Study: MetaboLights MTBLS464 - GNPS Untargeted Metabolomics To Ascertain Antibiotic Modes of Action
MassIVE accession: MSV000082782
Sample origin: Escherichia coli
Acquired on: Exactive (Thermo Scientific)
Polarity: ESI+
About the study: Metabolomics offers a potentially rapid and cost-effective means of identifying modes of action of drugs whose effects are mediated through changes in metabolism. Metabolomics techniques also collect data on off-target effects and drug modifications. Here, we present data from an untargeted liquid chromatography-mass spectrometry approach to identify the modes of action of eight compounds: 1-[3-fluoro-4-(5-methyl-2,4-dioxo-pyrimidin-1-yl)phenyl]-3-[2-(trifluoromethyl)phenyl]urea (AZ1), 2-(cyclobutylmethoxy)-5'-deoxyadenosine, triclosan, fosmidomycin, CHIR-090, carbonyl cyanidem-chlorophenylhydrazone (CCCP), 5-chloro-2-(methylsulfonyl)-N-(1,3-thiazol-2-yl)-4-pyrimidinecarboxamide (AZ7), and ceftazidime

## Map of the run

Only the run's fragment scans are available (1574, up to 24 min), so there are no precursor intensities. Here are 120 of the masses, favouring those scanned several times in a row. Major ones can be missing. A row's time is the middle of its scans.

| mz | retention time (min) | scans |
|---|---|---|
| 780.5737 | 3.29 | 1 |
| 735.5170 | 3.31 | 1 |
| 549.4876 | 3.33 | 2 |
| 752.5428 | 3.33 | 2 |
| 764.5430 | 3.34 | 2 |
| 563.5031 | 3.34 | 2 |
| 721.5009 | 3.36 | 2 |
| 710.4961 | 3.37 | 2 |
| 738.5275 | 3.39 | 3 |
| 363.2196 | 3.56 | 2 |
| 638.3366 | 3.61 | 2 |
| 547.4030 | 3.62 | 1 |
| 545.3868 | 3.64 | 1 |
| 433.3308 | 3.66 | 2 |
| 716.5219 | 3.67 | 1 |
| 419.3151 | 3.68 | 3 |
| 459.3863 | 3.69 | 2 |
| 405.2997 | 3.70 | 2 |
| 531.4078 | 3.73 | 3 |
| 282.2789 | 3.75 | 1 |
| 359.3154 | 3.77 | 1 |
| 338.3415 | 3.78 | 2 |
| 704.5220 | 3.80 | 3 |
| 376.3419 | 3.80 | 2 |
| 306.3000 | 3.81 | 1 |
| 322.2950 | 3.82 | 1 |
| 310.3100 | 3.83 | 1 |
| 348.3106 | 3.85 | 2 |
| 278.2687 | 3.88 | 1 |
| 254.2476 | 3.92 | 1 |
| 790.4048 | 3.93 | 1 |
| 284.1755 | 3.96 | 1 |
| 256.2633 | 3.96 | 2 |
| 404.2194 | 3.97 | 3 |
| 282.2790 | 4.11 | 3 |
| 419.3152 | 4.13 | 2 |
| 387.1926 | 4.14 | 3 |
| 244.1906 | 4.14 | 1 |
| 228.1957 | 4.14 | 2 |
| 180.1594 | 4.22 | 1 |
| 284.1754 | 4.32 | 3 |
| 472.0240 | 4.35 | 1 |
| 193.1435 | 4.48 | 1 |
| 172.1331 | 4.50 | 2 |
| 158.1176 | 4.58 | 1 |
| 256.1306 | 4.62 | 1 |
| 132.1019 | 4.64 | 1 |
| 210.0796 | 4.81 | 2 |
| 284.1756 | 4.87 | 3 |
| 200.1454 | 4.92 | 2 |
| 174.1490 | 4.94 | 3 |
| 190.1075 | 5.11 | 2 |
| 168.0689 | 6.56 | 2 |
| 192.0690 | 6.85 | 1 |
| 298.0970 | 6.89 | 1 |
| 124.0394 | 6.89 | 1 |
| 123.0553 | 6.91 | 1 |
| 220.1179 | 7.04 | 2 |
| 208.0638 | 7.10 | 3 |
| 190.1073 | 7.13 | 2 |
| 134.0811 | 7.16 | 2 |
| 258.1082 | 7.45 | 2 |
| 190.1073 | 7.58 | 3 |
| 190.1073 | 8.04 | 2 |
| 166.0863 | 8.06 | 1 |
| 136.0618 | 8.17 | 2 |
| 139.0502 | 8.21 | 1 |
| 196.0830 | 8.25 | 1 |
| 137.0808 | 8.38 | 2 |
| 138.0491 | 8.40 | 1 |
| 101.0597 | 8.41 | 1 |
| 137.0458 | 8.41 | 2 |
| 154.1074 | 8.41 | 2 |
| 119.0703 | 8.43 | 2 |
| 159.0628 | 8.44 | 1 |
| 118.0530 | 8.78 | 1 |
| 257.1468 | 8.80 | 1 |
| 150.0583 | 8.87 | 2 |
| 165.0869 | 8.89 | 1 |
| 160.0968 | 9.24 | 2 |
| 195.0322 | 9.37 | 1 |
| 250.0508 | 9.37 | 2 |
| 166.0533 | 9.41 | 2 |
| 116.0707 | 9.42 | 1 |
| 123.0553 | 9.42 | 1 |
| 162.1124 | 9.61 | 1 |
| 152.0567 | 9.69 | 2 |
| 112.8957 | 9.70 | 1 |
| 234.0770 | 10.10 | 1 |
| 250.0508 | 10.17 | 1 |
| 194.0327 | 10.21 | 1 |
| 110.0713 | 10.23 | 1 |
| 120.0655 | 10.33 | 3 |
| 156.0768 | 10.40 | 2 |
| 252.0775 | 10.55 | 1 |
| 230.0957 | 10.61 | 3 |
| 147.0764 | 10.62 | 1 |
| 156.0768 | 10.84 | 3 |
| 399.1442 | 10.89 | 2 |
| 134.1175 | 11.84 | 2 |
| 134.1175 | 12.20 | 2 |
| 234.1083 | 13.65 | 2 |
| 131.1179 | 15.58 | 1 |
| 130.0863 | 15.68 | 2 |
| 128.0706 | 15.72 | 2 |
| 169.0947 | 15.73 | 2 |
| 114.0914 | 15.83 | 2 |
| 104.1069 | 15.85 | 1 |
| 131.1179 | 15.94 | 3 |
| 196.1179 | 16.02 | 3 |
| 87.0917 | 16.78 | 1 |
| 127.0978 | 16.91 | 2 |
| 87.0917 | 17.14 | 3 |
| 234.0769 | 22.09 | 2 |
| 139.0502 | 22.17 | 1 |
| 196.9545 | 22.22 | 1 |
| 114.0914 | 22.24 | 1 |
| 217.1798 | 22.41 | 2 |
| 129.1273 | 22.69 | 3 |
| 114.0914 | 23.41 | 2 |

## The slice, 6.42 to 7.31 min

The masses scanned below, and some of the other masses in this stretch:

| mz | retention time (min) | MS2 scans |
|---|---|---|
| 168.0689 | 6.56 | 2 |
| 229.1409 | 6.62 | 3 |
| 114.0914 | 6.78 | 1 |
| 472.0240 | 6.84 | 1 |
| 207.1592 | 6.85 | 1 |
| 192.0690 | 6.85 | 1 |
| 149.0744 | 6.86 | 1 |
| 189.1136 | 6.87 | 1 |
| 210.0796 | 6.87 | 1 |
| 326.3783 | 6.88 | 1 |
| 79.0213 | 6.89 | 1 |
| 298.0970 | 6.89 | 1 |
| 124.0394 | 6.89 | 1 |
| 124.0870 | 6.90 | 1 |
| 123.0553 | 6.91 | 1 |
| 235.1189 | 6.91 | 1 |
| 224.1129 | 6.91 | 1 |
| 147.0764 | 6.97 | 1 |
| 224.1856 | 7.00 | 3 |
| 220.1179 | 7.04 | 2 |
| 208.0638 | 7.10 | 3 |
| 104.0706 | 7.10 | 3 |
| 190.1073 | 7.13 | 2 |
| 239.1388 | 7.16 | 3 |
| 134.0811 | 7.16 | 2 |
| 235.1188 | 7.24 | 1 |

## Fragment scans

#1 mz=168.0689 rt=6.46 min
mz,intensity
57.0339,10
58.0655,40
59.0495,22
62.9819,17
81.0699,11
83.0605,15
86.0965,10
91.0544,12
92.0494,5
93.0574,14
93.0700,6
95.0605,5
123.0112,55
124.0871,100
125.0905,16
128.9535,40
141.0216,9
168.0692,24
Composition C5H14NO3S+; not identified further. Possibly formed in the source. Some main peaks are unassigned, so the spectrum may be mixed.

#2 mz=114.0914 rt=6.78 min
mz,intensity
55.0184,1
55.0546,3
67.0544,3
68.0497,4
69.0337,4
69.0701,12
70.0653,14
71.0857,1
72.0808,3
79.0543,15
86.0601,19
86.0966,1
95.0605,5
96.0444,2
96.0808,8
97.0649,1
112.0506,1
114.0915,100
Composition C6H12NO+; not identified further. (p = 1.00).
Peaks:
  55.0184 = C3H3O+ loss of C3H9N
  55.0546 = C4H7+ loss of C2H5NO
  67.0544 = C5H7+ loss of CH5NO
  68.0497 = C4H6N+ loss of C2H6O
  69.0337 = C4H5O+ loss of C2H7N
  69.0701 = C5H9+ loss of CH3NO
  70.0653 = C4H8N+ loss of C2H4O
  71.0857 = C5H11+ loss of HNCO
  72.0808 = C4H10N+ loss of C2H2O
  79.0543 = C6H7+ loss of H2O + NH3
  86.0601 = C4H8NO+ loss of C2H4
  96.0808 = C6H10N+ loss of H2O
  114.0915 = C6H12NO+ precursor

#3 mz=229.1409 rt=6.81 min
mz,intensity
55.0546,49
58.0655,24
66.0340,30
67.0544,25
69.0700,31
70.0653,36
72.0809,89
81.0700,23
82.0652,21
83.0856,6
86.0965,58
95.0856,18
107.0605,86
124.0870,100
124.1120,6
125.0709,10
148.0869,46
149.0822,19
By mass alone: 149.0822 C7H9N4+, 148.0869 C8H10N3+, 124.1120 C8H14N+, 124.0870 C6H10N3+, 107.0605 C6H7N2+, 86.0965 C5H12N+, 82.0652 C5H8N+, 72.0809 C4H10N+, 70.0653 C4H8N+, 66.0340 C4H4N+, 58.0655 C3H8N+. Possible markers: 86.0965 (leucine or isoleucine immonium), 70.0653 (proline immonium). Ranked ion formulas (unconfirmed): C8H17N6O2+, score 0.19.

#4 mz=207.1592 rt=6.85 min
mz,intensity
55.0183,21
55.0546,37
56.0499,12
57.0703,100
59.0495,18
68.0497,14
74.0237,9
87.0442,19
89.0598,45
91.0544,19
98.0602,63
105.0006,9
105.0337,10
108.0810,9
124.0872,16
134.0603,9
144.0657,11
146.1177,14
Ion C10H23O4+, likely [M+H]+ of C10H22O4; structure open. (p = 0.96).
Structure candidates for C10H22O4 [M+H]+, most likely first:
  Triethylene glycol monobutyl ether, CCCCOCCOCCOCCO 0.23
  something else 0.77
Peaks:
  55.0183 = C3H3O+
  55.0546 = C4H7+
  57.0703 = C4H9+ loss of C6H14O4
  59.0495 = C3H7O+ loss of C7H16O3
  87.0442 = C4H7O2+
  89.0598 = C4H9O2+ loss of C6H14O2
  91.0544 = C7H7+

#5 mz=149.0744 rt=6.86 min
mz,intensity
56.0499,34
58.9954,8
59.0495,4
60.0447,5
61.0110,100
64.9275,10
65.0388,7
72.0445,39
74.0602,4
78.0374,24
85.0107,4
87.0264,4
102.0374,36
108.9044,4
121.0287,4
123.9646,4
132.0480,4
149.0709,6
Ion C5H13N2OS+, likely [M+H]+ of C5H12N2OS; structure open. (p = 0.94).
Structure candidates for C5H12N2OS [M+H]+, most likely first:
  3-amino-N-(2-sulfanylethyl)propanamide, NCCC(=O)NCCS 0.46
  S-(2-aminoethyl) 3-aminopropanethioate, NCCSC(=O)CCN 0.03
  something else 0.51
Peaks:
  56.0499 = C3H6N+ loss of C2H7NOS
  58.9954 = C2H3S+ loss of C3H10N2O
  60.0447 = C2H6NO+ loss of C3H7NS
  61.0110 = C2H5S+ loss of C3H8N2O
  65.0388 = C5H5+
  72.0445 = C3H6NO+ loss of C2H7NS
  74.0602 = C3H8NO+ loss of C2H5NS
  78.0374 = C2H8NS+ loss of C3H5NO
  87.0264 = C4H7S+ loss of CH6N2O
  102.0374 = C4H8NS+ loss of CH5NO

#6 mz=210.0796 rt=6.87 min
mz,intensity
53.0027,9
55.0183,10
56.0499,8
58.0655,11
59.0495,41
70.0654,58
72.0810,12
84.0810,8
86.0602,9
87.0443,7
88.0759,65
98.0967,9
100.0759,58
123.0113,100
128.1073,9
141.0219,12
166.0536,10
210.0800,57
[M+H]+ of C7H15NO4S, probably 3[N-Morpholino]propane sulfonic acid, O=S(=O)(O)CCCN1CCOCC1. (p = 0.81).
Structure candidates for C7H15NO4S [M+H]+, most likely first:
  3[N-Morpholino]propane sulfonic acid, O=S(=O)(O)CCCN1CCOCC1 0.81
  something else 0.19
Peaks:
  53.0027 = C3HO+
  55.0183 = C3H3O+
  56.0499 = C3H6N+ loss of C4H10O4S
  58.0655 = C3H8N+ loss of C4H8O4S
  59.0495 = C3H7O+ loss of C4H9NO3S
  70.0654 = C4H8N+ loss of C3H8O4S
  72.0810 = C4H10N+ loss of C3H6O4S
  84.0810 = C5H10N+ loss of C2H6O4S
  86.0602 = C4H8NO+ loss of C3H8O3S
  87.0443 = C4H7O2+ loss of C3H9NO2S
  88.0759 = C4H10NO+ loss of C3H6O3S
  98.0967 = C6H12N+ loss of CH4O4S
  100.0759 = C5H10NO+ methylene-morpholinium
  123.0113 = C3H7O3S+ loss of C4H9NO
  128.1073 = C7H14NO+ loss of H2O3S
  141.0219 = C3H9O4S+ loss of C4H7N
  166.0536 = C5H12NO3S+ loss of C2H4O
  210.0800 = C7H16NO4S+ precursor

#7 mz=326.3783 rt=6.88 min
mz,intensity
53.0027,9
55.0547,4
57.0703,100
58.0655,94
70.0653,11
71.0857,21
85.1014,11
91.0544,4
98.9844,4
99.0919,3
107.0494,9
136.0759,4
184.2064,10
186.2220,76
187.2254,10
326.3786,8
[M]+ of C22H48N: Didecyl-dimethylammonium, CCCCCCCCCC[N+](C)(C)CCCCCCCCCC, or an isomer much like it. (p = 0.95).
Peaks:
  55.0547 = C4H7+
  57.0703 = C4H9+
  58.0655 = C3H8N+
  71.0857 = C5H11+
  85.1014 = C6H13+
  184.2064 = C12H26N+ loss of C10H22
  186.2220 = C12H28N+ loss of C10H20
  326.3786 = C22H48N+ precursor

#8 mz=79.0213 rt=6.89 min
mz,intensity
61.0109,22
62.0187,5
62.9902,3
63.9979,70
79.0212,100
Likely Dimethyl sulfoxide, C[S+](C)[O-] or a close isomer (C2H6OS, [M+H]+). (p = 0.87).
Structure candidates for C2H6OS [M+H]+, most likely first:
  Dimethyl sulfoxide, C[S+](C)[O-] 0.45
  something else 0.55
Peaks:
  61.0109 = C2H5S+ loss of H2O
  79.0212 = C2H7OS+ precursor

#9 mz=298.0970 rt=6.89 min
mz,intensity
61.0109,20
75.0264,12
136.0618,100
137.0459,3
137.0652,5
5'-methylthioadenosine, C11H15N5O3S, [M+H]+, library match (level 2). SMILES c1(N)ncnc2c1ncn2C1OC(CSC)C(O)C1O.
Peaks:
  61.0109 = C2H5S+
  75.0264 = C3H7S+
  136.0618 = C5H6N5+ protonated adenine
  137.0459 = C5H5N4O+ loss of C6H11NO2S

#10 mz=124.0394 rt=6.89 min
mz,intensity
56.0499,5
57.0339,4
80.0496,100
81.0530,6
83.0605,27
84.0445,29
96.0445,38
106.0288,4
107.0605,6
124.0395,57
Composition C6H6NO2+; not identified further. (p = 1.00). Likely class: Pyridines and derivatives.
Peaks:
  80.0496 = C5H6N+ loss of CO2
  96.0445 = C5H6NO+ loss of CO
  124.0395 = C6H6NO2+ precursor

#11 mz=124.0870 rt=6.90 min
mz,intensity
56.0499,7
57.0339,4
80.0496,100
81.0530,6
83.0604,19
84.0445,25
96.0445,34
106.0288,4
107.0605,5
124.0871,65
Ion C6H10N3+, likely [M+H]+ of C6H9N3; structure open. (p = 0.86).
Structure candidates for C6H9N3 [M+H]+, most likely first:
  2-amino-4,6-dimethylpyrimidine, Cc1cc(C)nc(N)n1 0.34
  2,5-dimethylpyrimidin-4-amine, Cc1ncc(C)c(N)n1 0.06
  benzene-1,3,5-triamine, Nc1cc(N)cc(N)c1 0.04
  something else 0.56
Peaks:
  56.0499 = C3H6N+ loss of C3H4N2
  80.0496 = C5H6N+ loss of CH4N2
  83.0604 = C4H7N2+ loss of C2H3N
  107.0605 = C6H7N2+ loss of NH3
  124.0871 = C6H10N3+ precursor

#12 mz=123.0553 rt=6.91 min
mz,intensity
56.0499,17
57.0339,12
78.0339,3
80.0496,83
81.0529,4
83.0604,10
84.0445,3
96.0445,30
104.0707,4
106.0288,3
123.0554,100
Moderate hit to Nicotinamide, O=C(N)c1cccnc1; C6H6N2O as [M+H]+. The formula is firmer than the structure. Ambiguous: Isonicotinamide (NC(=O)c1ccncc1) fits too.
Peaks:
  78.0339 = C5H4N+ loss of CH3NO
  80.0496 = C5H6N+ loss of HNCO
  96.0445 = C5H6NO+ loss of HCN
  106.0288 = C6H4NO+ loss of NH3
  123.0554 = C6H7N2O+ precursor

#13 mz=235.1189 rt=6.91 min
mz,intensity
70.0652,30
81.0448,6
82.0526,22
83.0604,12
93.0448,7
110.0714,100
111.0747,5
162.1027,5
Neutral formula C11H14N4O2 ([M+H]+); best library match Cyclo(his-pro), SMILES N1C(=O)C2CCCN2C(=O)C1Cc1cnc[nH]1.
Peaks:
  70.0652 = C4H8N+ pyrrolinium (proline/pyrrolidine immonium)
  81.0448 = C4H5N2+ loss of C7H10N2O2
  83.0604 = C4H7N2+ loss of C7H8N2O2
  93.0448 = C5H5N2+ loss of C6H10N2O2
  110.0714 = C5H8N3+ histidine immonium
  162.1027 = C9H12N3+ loss of C2H3NO2

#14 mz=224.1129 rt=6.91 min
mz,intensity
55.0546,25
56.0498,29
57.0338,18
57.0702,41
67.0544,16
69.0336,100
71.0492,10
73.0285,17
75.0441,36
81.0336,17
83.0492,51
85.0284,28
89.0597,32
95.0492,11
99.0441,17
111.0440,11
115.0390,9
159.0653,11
Composition C8H18NO6+; not identified further. (p = 0.99).
Peaks:
  55.0546 = C4H7+ loss of C4H11NO6
  57.0338 = C3H5O+ loss of C5H13NO5
  57.0702 = C4H9+ loss of C4H9NO6
  67.0544 = C5H7+
  69.0336 = C4H5O+
  71.0492 = C4H7O+ loss of C4H11NO5
  73.0285 = C3H5O2+ loss of C5H13NO4
  75.0441 = C3H7O2+ loss of C5H11NO4
  81.0336 = C5H5O+
  83.0492 = C5H7O+
  85.0284 = C4H5O2+
  89.0597 = C4H9O2+ loss of C4H9NO4
  95.0492 = C6H7O+
  99.0441 = C5H7O2+
  111.0440 = C6H7O2+
  115.0390 = C5H7O3+
  159.0653 = C7H11O4+

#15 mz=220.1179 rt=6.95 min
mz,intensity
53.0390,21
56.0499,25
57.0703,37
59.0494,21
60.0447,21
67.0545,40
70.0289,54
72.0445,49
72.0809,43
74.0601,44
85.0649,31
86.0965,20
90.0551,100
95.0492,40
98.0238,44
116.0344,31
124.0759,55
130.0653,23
Formula C9H17NO5, ion [M+H]+. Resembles pantothenic acid (CC(C)(CO)C(O)C(=O)NCCC(=O)O) but not peak for peak; possibly an isomer.
Peaks:
  57.0703 = C4H9+ loss of C5H9NO5
  59.0494 = C3H7O+ loss of C6H11NO4
  60.0447 = C2H6NO+ loss of C7H12O4
  67.0545 = C5H7+ loss of C4H11NO5
  70.0289 = C3H4NO+ loss of C6H14O4
  72.0445 = C3H6NO+ loss of C6H12O4
  85.0649 = C5H9O+ loss of C4H9NO4
  86.0965 = C5H12N+ loss of C4H6O5
  90.0551 = C3H8NO2+ loss of C6H10O3
  95.0492 = C6H7O+
  98.0238 = C4H4NO2+
  116.0344 = C4H6NO3+ loss of C5H12O2
  124.0759 = C7H10NO+

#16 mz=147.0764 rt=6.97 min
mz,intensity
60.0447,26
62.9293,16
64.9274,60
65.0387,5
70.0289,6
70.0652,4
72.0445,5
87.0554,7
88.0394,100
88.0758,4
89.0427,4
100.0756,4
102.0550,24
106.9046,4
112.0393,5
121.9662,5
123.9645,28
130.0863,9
Tentatively Asparagine methyl ester, COC(=O)C(N)CC(N)=O (C5H10N2O3, [M+H]+). (p = 0.58).
Structure candidates for C5H10N2O3 [M+H]+, most likely first:
  Asparagine methyl ester, COC(=O)C(N)CC(N)=O 0.58
  something else 0.42
Peaks:
  60.0447 = C2H6NO+ loss of C3H5NO2
  70.0289 = C3H4NO+ loss of C2H7NO2
  70.0652 = C4H8N+ loss of CH3NO3
  72.0445 = C3H6NO+ loss of C2H5NO2
  87.0554 = C3H7N2O+ loss of C2H4O2
  88.0394 = C3H6NO2+ loss of C2H5NO
  88.0758 = C4H10NO+ loss of CHNO2
  102.0550 = C4H8NO2+ loss of CH3NO
  112.0393 = C5H6NO2+ loss of H2O + NH3

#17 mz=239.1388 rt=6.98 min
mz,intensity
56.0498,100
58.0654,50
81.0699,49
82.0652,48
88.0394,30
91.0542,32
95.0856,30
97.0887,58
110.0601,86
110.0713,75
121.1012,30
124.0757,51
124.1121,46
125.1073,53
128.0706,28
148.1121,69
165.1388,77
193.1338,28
Tentative composition C12H19N2O3+. (p = 0.76).
Peaks:
  56.0498 = C3H6N+ loss of C9H13NO3
  58.0654 = C3H8N+ loss of C9H11NO3
  81.0699 = C6H9+ loss of C6H10N2O3
  82.0652 = C5H8N+ loss of C7H11NO3
  88.0394 = C3H6NO2+ loss of C9H13NO
  91.0542 = C7H7+ loss of C5H12N2O3
  95.0856 = C7H11+ loss of C5H8N2O3
  110.0601 = C6H8NO+ loss of C6H11NO2
  121.1012 = C9H13+ loss of C3H6N2O3
  124.0757 = C7H10NO+ loss of C5H9NO2
  124.1121 = C8H14N+ loss of C4H5NO3
  125.1073 = C7H13N2+ loss of C5H6O3
  128.0706 = C6H10NO2+ loss of C6H9NO
  148.1121 = C10H14N+ loss of C2H5NO3
  165.1388 = C10H17N2+ loss of C2H2O3
  193.1338 = C11H17N2O+ loss of CH2O2

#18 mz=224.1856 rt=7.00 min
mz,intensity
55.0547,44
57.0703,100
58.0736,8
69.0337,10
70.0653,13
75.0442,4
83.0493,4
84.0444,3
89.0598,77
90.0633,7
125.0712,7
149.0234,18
[M+NH4]+ of C10H22O4: Triethylene glycol monobutyl ether, CCCCOCCOCCOCCO. (p = 0.96). Likely class: Organooxygen compounds.
Structure candidates for C10H22O4 [M+NH4]+, most likely first:
  Triethylene glycol monobutyl ether, CCCCOCCOCCOCCO 0.96
  something else 0.04
Peaks:
  55.0547 = C4H7+
  57.0703 = C4H9+
  69.0337 = C4H5O+
  89.0598 = C4H9O2+

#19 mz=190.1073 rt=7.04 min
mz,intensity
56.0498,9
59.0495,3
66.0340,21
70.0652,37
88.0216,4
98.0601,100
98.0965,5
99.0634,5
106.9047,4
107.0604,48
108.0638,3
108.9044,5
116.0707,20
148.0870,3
Composition C8H16NO4+; not identified further. (p = 1.00).
Peaks:
  56.0498 = C3H6N+ loss of C5H10O4
  66.0340 = C4H4N+
  70.0652 = C4H8N+ loss of C4H8O4
  98.0601 = C5H8NO+ loss of C3H8O3
  98.0965 = C6H12N+ loss of C2H4O4
  116.0707 = C5H10NO2+ loss of C3H6O2

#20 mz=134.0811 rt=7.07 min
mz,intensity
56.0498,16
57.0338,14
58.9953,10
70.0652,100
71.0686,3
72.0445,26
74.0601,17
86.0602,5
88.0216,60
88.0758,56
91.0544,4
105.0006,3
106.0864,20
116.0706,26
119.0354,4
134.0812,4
Composition C5H12NO3+; not identified further. Another ion of the same compound would help confirm this. (p = 0.98).
Peaks:
  56.0498 = C3H6N+ loss of C2H6O3
  57.0338 = C3H5O+ loss of C2H7NO2
  70.0652 = C4H8N+ loss of CH2O2 + H2O
  72.0445 = C3H6NO+ loss of C2H6O2
  74.0601 = C3H8NO+ loss of C2H4O2
  86.0602 = C4H8NO+ loss of CH4O2
  88.0758 = C4H10NO+ loss of CH2O2
  106.0864 = C4H12NO2+ loss of CO
  116.0706 = C5H10NO2+ loss of H2O
  134.0812 = C5H12NO3+ precursor

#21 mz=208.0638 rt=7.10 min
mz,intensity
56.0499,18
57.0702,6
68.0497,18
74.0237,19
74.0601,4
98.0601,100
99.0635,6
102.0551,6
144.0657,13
Ion C7H14NO4S+, likely [M+H]+ of C7H13NO4S; structure open. (p = 0.95).
Structure candidates for C7H13NO4S [M+H]+, most likely first:
  N-Acetylmethionine sulfoxide, CC(=O)NC(CCS(C)=O)C(=O)O 0.55
  something else 0.45
Peaks:
  56.0499 = C3H6N+ loss of C4H8O4S
  57.0702 = C4H9+ loss of C3H5NO4S
  68.0497 = C4H6N+ loss of C3H8O4S
  74.0237 = C2H4NO2+ loss of C5H10O2S
  74.0601 = C3H8NO+ loss of C4H6O3S
  98.0601 = C5H8NO+ loss of C2H6O3S
  102.0551 = C4H8NO2+ loss of C3H6O2S
  144.0657 = C6H10NO3+ loss of CH4OS

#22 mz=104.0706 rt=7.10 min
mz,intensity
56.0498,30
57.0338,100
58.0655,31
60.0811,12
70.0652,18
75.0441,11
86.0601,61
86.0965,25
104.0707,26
Composition C4H10NO2+; not identified further. (p = 1.00).
Peaks:
  56.0498 = C3H6N+ loss of CH4O2
  57.0338 = C3H5O+ loss of CH5NO
  58.0655 = C3H8N+ loss of CH2O2
  60.0811 = C3H10N+ loss of CO2
  75.0441 = C3H7O2+ loss of CH3N
  86.0601 = C4H8NO+ loss of H2O
  104.0707 = C4H10NO2+ precursor

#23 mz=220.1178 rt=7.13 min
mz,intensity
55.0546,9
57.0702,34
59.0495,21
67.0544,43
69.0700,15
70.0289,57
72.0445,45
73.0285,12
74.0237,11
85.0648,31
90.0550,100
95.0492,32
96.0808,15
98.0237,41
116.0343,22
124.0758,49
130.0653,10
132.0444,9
Putatively pantothenic acid (C9H17NO5, [M+H]+): CC(C)(CO)C(O)C(=O)NCCC(=O)O.
Peaks:
  55.0546 = C4H7+ loss of C5H11NO5
  57.0702 = C4H9+ loss of C5H9NO5
  59.0495 = C3H7O+ loss of C6H11NO4
  67.0544 = C5H7+ loss of C4H11NO5
  69.0700 = C5H9+ loss of C4H9NO5
  70.0289 = C3H4NO+ loss of C6H14O4
  72.0445 = C3H6NO+ loss of C6H12O4
  73.0285 = C3H5O2+ loss of C6H13NO3
  74.0237 = C2H4NO2+ loss of C7H14O3
  85.0648 = C5H9O+ loss of C4H9NO4
  90.0550 = C3H8NO2+ loss of C6H10O3
  95.0492 = C6H7O+
  96.0808 = C6H10N+ loss of C3H8O5
  98.0237 = C4H4NO2+
  116.0343 = C4H6NO3+ loss of C5H12O2
  124.0758 = C7H10NO+

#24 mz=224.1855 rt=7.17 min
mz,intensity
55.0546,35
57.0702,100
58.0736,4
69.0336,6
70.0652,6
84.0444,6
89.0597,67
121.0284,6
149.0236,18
[M+NH4]+ of C10H22O4: Triethylene glycol monobutyl ether, CCCCOCCOCCOCCO. (p = 0.98).
Structure candidates for C10H22O4 [M+NH4]+, most likely first:
  Triethylene glycol monobutyl ether, CCCCOCCOCCOCCO 0.98
  something else 0.02
Peaks:
  55.0546 = C4H7+
  57.0702 = C4H9+
  69.0336 = C4H5O+
  89.0597 = C4H9O2+

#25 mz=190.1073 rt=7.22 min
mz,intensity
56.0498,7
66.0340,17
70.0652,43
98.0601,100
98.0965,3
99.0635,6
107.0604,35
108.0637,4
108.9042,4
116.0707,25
Composition C8H16NO4+; not identified further. (p = 1.00). Likely class: Carboxylic acids and derivatives.
Peaks:
  56.0498 = C3H6N+ loss of C5H10O4
  66.0340 = C4H4N+
  70.0652 = C4H8N+ loss of C4H8O4
  98.0601 = C5H8NO+ loss of C3H8O3
  116.0707 = C5H10NO2+ loss of C3H6O2

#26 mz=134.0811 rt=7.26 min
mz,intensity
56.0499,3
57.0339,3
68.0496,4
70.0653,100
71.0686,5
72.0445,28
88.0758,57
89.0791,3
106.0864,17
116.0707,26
[M+H]+ of C5H11NO3: N,N-Bis(2-hydroxyethyl)formamide, O=CN(CCO)CCO, or an isomer much like it. (p = 0.95).
Structure candidates for C5H11NO3 [M+H]+, most likely first:
  N,N-Bis(2-hydroxyethyl)formamide, O=CN(CCO)CCO 0.29
  something else 0.71
Peaks:
  68.0496 = C4H6N+
  70.0653 = C4H8N+ loss of CH2O2 + H2O
  72.0445 = C3H6NO+ loss of C2H6O2
  88.0758 = C4H10NO+ loss of CH2O2
  106.0864 = C4H12NO2+ loss of CO
  116.0707 = C5H10NO2+ loss of H2O

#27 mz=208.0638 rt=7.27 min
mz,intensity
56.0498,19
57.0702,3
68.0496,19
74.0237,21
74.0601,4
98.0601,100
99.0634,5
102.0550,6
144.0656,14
Ion C7H14NO4S+, likely [M+H]+ of C7H13NO4S; structure open. (p = 0.96).
Structure candidates for C7H13NO4S [M+H]+, most likely first:
  N-Acetylmethionine sulfoxide, CC(=O)NC(CCS(C)=O)C(=O)O 0.55
  something else 0.45
Peaks:
  56.0498 = C3H6N+ loss of C4H8O4S
  68.0496 = C4H6N+ loss of C3H8O4S
  74.0237 = C2H4NO2+ loss of C5H10O2S
  98.0601 = C5H8NO+ loss of C2H6O3S
  102.0550 = C4H8NO2+ loss of C3H6O2S
  144.0656 = C6H10NO3+ loss of CH4OS

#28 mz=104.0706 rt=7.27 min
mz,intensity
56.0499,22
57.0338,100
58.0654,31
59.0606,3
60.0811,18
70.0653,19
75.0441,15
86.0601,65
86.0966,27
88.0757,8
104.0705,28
Composition C4H10NO2+; not identified further. (p = 1.00).
Peaks:
  56.0499 = C3H6N+ loss of CH4O2
  57.0338 = C3H5O+ loss of CH5NO
  58.0654 = C3H8N+ loss of CH2O2
  60.0811 = C3H10N+ loss of CO2
  75.0441 = C3H7O2+ loss of CH3N
  86.0601 = C4H8NO+ loss of H2O
  104.0705 = C4H10NO2+ precursor

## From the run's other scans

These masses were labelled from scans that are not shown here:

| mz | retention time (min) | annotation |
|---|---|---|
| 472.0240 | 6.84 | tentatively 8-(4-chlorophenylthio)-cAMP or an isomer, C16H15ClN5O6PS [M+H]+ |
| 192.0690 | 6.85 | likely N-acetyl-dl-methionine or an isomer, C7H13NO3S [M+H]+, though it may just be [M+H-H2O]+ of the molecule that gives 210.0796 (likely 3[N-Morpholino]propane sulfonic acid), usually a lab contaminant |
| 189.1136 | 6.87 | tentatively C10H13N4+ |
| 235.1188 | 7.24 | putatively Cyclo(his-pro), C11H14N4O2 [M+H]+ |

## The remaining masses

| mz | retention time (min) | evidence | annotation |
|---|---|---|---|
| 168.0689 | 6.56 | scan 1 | probably C5H14NO3S+ (the spectrum may be mixed) |
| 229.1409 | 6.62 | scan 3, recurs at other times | no label (perhaps background, or a peak's tail) |
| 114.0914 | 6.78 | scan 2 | C6H12NO+ |
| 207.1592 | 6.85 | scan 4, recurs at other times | probably C10H22O4 [M+H]+ (perhaps background, or a peak's tail) |
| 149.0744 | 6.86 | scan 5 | probably C5H12N2OS [M+H]+ |
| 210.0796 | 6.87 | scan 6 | likely 3[N-Morpholino]propane sulfonic acid, C7H15NO4S [M+H]+, usually a lab contaminant |
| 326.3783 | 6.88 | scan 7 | Didecyl-dimethylammonium or an isomer, C22H48N [M]+, usually a lab contaminant |
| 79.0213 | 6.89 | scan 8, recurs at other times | likely Dimethyl sulfoxide or an isomer, C2H6OS [M+H]+, usually a lab contaminant (perhaps background, or a peak's tail) |
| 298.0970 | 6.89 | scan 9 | putatively 5'-methylthioadenosine, C11H15N5O3S [M+H]+ |
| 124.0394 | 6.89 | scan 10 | C6H6NO2+ |
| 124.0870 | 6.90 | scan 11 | probably C6H9N3 [M+H]+ |
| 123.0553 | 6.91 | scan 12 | tentatively Nicotinamide or an isomer, C6H6N2O [M+H]+ |
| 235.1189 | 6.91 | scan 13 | putatively Cyclo(his-pro), C11H14N4O2 [M+H]+ |
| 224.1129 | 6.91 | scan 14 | C8H18NO6+ |
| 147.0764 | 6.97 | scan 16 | tentatively Asparagine methyl ester, C5H10N2O3 [M+H]+ |
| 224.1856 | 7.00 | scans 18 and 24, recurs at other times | Triethylene glycol monobutyl ether, C10H22O4 [M+NH4]+, usually a lab contaminant (perhaps background, or a peak's tail) |
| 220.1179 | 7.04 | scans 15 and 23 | putatively pantothenic acid, C9H17NO5 [M+H]+ |
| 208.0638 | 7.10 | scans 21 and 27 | probably C7H13NO4S [M+H]+ |
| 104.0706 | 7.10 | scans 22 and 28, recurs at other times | C4H10NO2+ (perhaps background, or a peak's tail) |
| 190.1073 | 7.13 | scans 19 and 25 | C8H16NO4+ |
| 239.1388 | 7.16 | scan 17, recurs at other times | tentatively C12H19N2O3+ (perhaps background, or a peak's tail) |
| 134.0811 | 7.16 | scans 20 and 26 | N,N-Bis(2-hydroxyethyl)formamide or an isomer, C5H11NO3 [M+H]+, usually a lab contaminant |